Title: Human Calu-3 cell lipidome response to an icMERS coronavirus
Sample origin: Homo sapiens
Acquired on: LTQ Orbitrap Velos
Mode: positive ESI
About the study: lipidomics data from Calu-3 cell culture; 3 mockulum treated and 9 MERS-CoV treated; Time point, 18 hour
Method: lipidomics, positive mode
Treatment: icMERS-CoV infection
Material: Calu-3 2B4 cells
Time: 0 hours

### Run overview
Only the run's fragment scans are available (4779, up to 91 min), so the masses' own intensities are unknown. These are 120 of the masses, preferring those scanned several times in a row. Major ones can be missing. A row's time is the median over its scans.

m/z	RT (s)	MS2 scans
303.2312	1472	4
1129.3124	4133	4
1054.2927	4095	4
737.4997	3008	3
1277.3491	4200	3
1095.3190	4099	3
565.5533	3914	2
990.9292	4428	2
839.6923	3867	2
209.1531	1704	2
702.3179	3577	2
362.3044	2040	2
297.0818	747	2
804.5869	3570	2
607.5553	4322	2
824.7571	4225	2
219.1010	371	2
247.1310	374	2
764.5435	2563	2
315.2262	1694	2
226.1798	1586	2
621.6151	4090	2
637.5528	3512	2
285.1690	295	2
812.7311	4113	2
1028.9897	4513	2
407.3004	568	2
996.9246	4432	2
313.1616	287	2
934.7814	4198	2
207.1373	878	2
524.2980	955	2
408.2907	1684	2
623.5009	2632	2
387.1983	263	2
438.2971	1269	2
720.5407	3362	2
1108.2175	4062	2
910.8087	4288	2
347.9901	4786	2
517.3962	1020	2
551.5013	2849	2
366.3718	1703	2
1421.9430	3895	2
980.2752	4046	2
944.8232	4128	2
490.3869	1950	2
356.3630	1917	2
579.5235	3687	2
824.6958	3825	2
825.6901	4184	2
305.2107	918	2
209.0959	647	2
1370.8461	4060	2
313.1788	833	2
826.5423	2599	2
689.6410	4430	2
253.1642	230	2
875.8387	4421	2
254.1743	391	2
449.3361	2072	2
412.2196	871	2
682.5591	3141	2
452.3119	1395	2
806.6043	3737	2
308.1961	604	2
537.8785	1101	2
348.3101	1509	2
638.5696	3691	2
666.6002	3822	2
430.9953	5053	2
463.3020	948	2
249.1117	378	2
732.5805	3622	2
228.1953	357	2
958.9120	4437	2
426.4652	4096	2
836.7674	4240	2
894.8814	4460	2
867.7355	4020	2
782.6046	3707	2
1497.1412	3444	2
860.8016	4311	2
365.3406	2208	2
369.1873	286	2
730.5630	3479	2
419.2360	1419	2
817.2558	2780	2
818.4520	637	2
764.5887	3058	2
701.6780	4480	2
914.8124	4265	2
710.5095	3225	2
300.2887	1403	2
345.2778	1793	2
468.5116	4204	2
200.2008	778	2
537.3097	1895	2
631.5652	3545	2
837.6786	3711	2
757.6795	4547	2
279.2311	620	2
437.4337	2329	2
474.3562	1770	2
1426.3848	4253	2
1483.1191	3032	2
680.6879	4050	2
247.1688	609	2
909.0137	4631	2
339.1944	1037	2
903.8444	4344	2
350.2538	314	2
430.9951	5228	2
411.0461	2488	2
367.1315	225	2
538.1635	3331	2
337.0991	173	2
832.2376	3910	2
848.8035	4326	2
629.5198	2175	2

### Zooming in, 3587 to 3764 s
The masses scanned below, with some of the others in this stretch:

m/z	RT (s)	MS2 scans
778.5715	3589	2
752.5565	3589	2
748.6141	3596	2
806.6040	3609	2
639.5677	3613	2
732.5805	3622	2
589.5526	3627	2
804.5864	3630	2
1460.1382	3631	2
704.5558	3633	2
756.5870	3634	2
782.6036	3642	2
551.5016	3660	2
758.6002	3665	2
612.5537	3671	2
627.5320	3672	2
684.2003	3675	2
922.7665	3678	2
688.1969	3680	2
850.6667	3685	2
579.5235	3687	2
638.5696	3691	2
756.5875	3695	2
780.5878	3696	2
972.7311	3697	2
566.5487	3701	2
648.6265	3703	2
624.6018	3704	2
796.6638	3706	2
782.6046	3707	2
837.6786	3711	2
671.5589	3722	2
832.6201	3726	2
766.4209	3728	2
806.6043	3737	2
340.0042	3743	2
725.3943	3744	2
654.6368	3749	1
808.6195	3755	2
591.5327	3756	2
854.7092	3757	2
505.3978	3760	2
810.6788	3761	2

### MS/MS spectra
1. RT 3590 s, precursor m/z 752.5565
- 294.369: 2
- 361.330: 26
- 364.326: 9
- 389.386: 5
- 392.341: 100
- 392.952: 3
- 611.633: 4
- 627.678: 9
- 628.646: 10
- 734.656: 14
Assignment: Best ion formula, uncertain: C43H79NO7P+. A better scan would help confirm this.

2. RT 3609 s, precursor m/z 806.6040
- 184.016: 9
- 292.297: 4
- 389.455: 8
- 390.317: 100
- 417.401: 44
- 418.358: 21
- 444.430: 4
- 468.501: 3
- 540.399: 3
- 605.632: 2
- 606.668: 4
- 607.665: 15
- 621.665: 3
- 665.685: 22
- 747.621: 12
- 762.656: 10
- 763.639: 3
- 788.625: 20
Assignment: Best ion formula, uncertain: C47H85NO7P+.

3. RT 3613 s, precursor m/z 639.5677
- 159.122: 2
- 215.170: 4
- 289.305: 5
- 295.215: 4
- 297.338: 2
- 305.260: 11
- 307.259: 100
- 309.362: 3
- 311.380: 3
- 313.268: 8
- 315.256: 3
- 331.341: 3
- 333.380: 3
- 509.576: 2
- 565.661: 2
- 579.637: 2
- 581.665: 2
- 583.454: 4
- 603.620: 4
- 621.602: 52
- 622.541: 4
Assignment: Best ion formula, uncertain: C43H75O3+. A better scan would help confirm this. Much of the strong signal is not assigned to this ion.

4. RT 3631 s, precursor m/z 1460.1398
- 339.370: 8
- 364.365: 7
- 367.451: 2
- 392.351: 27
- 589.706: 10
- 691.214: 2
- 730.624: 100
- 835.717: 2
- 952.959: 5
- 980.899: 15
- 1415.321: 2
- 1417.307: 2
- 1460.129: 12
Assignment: Best ion formula, uncertain: C82H161N2O14P2+. Another ion of the same compound would help confirm this. Much of the strong signal is not assigned to this ion.

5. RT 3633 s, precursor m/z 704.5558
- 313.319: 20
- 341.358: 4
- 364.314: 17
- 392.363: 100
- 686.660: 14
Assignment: The ion is C39H79NO7P+. A better scan would help confirm this.

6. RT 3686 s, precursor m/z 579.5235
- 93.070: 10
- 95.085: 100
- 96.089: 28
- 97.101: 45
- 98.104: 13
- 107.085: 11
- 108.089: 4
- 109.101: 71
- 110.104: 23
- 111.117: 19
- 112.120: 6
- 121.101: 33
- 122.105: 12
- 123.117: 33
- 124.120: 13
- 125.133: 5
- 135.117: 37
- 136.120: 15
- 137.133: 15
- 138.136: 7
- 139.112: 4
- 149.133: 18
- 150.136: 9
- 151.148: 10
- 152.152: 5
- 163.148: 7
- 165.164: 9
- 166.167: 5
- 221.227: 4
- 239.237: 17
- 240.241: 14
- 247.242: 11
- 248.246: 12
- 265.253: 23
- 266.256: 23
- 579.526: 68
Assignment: Ranked ion formulas (unconfirmed): C39H67N2O+ 0.12. Low-mass fragments fit 165.164 C12H21+, 163.148 C12H19+, 151.148 C11H19+, 149.133 C11H17+, 137.133 C10H17+, 135.117 C10H15+, 125.133 C9H17+, 123.117 C9H15+, 121.101 C9H13+, 111.117 C8H15+, 109.101 C8H13+, 107.085 C8H11+, 97.101 C7H13+, 95.085 C7H11+, 93.070 C7H9+.

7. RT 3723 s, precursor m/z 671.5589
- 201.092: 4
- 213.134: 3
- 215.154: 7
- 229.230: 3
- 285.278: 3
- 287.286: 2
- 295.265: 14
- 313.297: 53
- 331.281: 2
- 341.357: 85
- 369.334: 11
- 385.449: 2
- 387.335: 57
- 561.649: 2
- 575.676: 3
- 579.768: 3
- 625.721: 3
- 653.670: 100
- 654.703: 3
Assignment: Best ion formula, uncertain: C43H75O5+. A better scan would help confirm this. Much of the strong signal is not assigned to this ion.

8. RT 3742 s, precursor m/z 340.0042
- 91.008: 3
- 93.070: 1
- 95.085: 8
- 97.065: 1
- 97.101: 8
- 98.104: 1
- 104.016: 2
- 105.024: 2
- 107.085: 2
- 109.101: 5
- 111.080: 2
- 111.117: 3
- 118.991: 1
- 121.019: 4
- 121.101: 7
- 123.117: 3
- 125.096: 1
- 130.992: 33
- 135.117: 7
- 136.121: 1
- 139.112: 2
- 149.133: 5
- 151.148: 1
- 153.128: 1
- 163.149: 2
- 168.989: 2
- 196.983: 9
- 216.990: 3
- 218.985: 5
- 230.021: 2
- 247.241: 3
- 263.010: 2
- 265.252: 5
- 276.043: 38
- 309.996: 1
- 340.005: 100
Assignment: Ranked ion formulas (unconfirmed): C12H10N3O5S2+ 0.44. Low-mass fragments fit 135.117 C10H15+, 123.117 C9H15+, 121.101 C9H13+, 111.117 C8H15+, 109.101 C8H13+, 107.085 C8H11+, 97.101 C7H13+, 95.085 C7H11+.

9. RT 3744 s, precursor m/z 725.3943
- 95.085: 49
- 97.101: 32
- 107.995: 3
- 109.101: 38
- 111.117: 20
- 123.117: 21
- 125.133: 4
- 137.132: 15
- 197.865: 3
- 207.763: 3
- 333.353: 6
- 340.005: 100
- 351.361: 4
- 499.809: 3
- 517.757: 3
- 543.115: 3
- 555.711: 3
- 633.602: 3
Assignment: Low-mass fragments fit 137.132 C10H17+, 123.117 C9H15+, 111.117 C8H15+, 109.101 C8H13+, 97.101 C7H13+, 95.085 C7H11+.

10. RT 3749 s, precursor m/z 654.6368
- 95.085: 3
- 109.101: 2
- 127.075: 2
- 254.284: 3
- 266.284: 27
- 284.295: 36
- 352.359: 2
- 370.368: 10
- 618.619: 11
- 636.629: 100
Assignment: Likely formula C41H83NO4 ([M+H]+, ion C41H84NO4+).
Peak assignments:
  m/z 266.284 C18H36N+
  m/z 284.295 C18H38NO+
  m/z 370.368 C23H48NO2+
  m/z 618.619 C41H80NO2+ (loss of 2 H2O)
  m/z 636.629 C41H82NO3+ (loss of H2O)

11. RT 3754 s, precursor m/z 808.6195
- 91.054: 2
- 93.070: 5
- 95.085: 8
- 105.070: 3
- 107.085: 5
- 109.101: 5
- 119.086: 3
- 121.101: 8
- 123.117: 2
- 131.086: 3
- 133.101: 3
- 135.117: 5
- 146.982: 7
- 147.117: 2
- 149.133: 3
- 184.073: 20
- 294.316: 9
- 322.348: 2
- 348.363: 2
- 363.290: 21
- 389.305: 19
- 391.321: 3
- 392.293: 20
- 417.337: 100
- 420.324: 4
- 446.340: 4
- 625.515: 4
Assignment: The ion is C47H87NO7P+. Class: Glycerophospholipids.
Peak assignments:
  m/z 93.070 C7H9+
  m/z 95.085 C7H11+
  m/z 107.085 C8H11+
  m/z 109.101 C8H13+
  m/z 121.101 C9H13+
  m/z 135.117 C10H15+
  m/z 184.073 C5H15NO4P+
  m/z 294.316 C20H40N+
  m/z 363.290 C23H39O3+
  m/z 389.305 C25H41O3+
  m/z 392.293 C20H43NO4P+
  m/z 417.337 C27H45O3+
  m/z 420.324 C22H47NO4P+
  m/z 446.340 C24H49NO4P+

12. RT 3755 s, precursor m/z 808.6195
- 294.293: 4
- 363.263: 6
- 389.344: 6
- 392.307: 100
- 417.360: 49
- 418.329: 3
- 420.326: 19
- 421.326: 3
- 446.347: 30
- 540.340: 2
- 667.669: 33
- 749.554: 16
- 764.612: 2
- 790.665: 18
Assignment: Best ion formula, uncertain: C47H87NO7P+. A better scan would help confirm this.
Peak assignments:
  m/z 417.360 C27H47NO2+•

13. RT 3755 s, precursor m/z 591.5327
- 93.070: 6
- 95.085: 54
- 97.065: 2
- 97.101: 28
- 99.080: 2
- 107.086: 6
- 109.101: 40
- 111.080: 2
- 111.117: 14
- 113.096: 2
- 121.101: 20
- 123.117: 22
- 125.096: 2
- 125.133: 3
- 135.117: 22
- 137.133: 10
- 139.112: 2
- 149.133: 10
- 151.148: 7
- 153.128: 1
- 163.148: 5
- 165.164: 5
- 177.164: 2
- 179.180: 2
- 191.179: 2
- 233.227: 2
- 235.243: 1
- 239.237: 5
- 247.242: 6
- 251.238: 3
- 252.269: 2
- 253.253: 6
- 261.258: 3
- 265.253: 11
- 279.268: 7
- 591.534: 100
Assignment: The ion is C38H71O4+.
Peak assignments:
  m/z 93.070 C7H9+
  m/z 95.085 C7H11+
  m/z 97.101 C7H13+
  m/z 107.086 C8H11+
  m/z 109.101 C8H13+
  m/z 111.080 C7H11O+
  m/z 111.117 C8H15+
  m/z 121.101 C9H13+
  m/z 123.117 C9H15+
  m/z 125.133 C9H17+
  m/z 135.117 C10H15+
  m/z 137.133 C10H17+
  m/z 149.133 C11H17+
  m/z 151.148 C11H19+
  m/z 163.148 C12H19+
  m/z 165.164 C12H21+
  m/z 177.164 C13H21+
  m/z 239.237 C16H31O+
  m/z 247.242 C18H31+
  m/z 251.238 C17H31O+
  m/z 253.253 C17H33O+
  m/z 261.258 C19H33+
  m/z 265.253 C18H33O+
  m/z 279.268 C19H35O+
  m/z 591.534 C38H71O4+ precursor

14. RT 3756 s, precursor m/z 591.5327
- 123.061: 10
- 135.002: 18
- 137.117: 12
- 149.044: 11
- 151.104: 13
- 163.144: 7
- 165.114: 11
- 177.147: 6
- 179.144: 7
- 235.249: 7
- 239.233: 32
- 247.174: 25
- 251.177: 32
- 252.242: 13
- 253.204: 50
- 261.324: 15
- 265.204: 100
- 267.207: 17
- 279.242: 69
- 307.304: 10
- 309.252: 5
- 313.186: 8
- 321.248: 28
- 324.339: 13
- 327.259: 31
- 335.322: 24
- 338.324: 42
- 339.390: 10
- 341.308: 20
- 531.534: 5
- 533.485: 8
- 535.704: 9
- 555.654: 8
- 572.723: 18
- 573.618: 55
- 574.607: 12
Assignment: The ion is C38H71O4+. A better scan would help confirm this.

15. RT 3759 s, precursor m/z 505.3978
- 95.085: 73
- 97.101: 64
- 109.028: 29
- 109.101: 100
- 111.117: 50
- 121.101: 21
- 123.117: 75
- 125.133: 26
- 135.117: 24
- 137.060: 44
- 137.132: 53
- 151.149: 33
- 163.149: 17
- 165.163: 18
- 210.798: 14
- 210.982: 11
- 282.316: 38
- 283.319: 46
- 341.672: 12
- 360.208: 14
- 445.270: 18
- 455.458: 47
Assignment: Best ion formula, uncertain: C30H53N2O4+. A better scan would help confirm this.
Peak assignments:
  m/z 95.085 C7H11+
  m/z 97.101 C7H13+
  m/z 109.028 C6H5O2+
  m/z 109.101 C8H13+
  m/z 111.117 C8H15+
  m/z 121.101 C9H13+
  m/z 123.117 C9H15+
  m/z 125.133 C9H17+
  m/z 135.117 C10H15+
  m/z 137.060 C8H9O2+
  m/z 137.132 C10H17+
  m/z 151.149 C11H19+
  m/z 163.149 C12H19+
  m/z 165.163 C12H21+
  m/z 282.316 C19H40N+

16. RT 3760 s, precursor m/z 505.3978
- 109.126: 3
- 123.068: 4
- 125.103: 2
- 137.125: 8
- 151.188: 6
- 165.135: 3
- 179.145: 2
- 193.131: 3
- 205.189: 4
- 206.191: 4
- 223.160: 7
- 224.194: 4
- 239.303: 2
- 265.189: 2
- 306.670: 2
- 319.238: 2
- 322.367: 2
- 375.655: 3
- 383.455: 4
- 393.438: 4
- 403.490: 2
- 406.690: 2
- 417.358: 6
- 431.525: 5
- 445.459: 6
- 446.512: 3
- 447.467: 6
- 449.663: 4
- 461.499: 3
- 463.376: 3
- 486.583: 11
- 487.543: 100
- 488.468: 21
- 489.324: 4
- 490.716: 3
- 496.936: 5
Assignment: Best ion formula, uncertain: C30H53N2O4+. A better scan would help confirm this.

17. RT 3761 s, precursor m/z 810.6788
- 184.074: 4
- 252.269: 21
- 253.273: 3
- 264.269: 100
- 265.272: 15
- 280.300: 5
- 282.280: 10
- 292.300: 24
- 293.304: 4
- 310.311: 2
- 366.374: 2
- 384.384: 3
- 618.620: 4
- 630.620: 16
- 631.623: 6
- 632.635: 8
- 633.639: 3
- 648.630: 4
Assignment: HexCer 18:1;O2/24:1, C48H91NO8, [M+H]+; hexosylceramide by its class-specific fragments.
Peak assignments:
  m/z 252.269 C17H34N+
  m/z 264.269 C18H34N+
  m/z 280.300 C19H38N+
  m/z 282.280 C18H36NO+
  m/z 292.300 C20H38N+
  m/z 630.620 C42H80NO2+
  m/z 632.635 C42H82NO2+

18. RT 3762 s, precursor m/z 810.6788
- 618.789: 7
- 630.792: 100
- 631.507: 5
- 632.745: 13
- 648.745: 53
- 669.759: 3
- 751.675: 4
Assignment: The ion is C48H92NO8+. A better scan would help confirm this. Much of the strong signal is not assigned to this ion.

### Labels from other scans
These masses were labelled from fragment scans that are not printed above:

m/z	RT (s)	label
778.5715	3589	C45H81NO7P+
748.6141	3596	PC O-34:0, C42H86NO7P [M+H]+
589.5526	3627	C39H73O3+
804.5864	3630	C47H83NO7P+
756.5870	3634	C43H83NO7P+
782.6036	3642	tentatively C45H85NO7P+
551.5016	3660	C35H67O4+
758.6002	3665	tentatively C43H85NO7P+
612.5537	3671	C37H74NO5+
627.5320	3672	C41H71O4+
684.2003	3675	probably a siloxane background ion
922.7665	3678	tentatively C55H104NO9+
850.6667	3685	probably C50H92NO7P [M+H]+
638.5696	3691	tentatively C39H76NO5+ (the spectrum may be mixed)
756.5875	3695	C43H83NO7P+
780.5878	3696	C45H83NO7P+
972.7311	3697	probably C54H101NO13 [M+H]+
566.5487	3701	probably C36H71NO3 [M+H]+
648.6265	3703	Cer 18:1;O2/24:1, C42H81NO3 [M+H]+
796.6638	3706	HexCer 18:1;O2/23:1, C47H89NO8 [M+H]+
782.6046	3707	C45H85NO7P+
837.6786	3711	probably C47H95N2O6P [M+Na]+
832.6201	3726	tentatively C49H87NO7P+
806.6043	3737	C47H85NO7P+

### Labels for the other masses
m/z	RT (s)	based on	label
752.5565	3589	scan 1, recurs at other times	tentatively C43H79NO7P+ (perhaps background, or a peak's tail)
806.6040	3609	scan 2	tentatively C47H85NO7P+
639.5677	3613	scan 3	tentatively C43H75O3+ (the spectrum may be mixed)
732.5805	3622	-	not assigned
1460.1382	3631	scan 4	tentatively C82H161N2O14P2+ (the spectrum may be mixed)
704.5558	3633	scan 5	probably C39H79NO7P+
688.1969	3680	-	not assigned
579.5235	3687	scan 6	not assigned
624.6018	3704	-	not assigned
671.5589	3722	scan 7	tentatively C43H75O5+ (the spectrum may be mixed)
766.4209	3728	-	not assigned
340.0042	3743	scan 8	not assigned
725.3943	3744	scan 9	not assigned
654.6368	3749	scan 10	probably C41H83NO4 [M+H]+
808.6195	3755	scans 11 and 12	C47H87NO7P+
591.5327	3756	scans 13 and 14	C38H71O4+
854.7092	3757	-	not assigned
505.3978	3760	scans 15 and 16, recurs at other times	tentatively C30H53N2O4+ (perhaps background, or a peak's tail)
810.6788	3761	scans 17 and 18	HexCer 18:1;O2/24:1, C48H91NO8 [M+H]+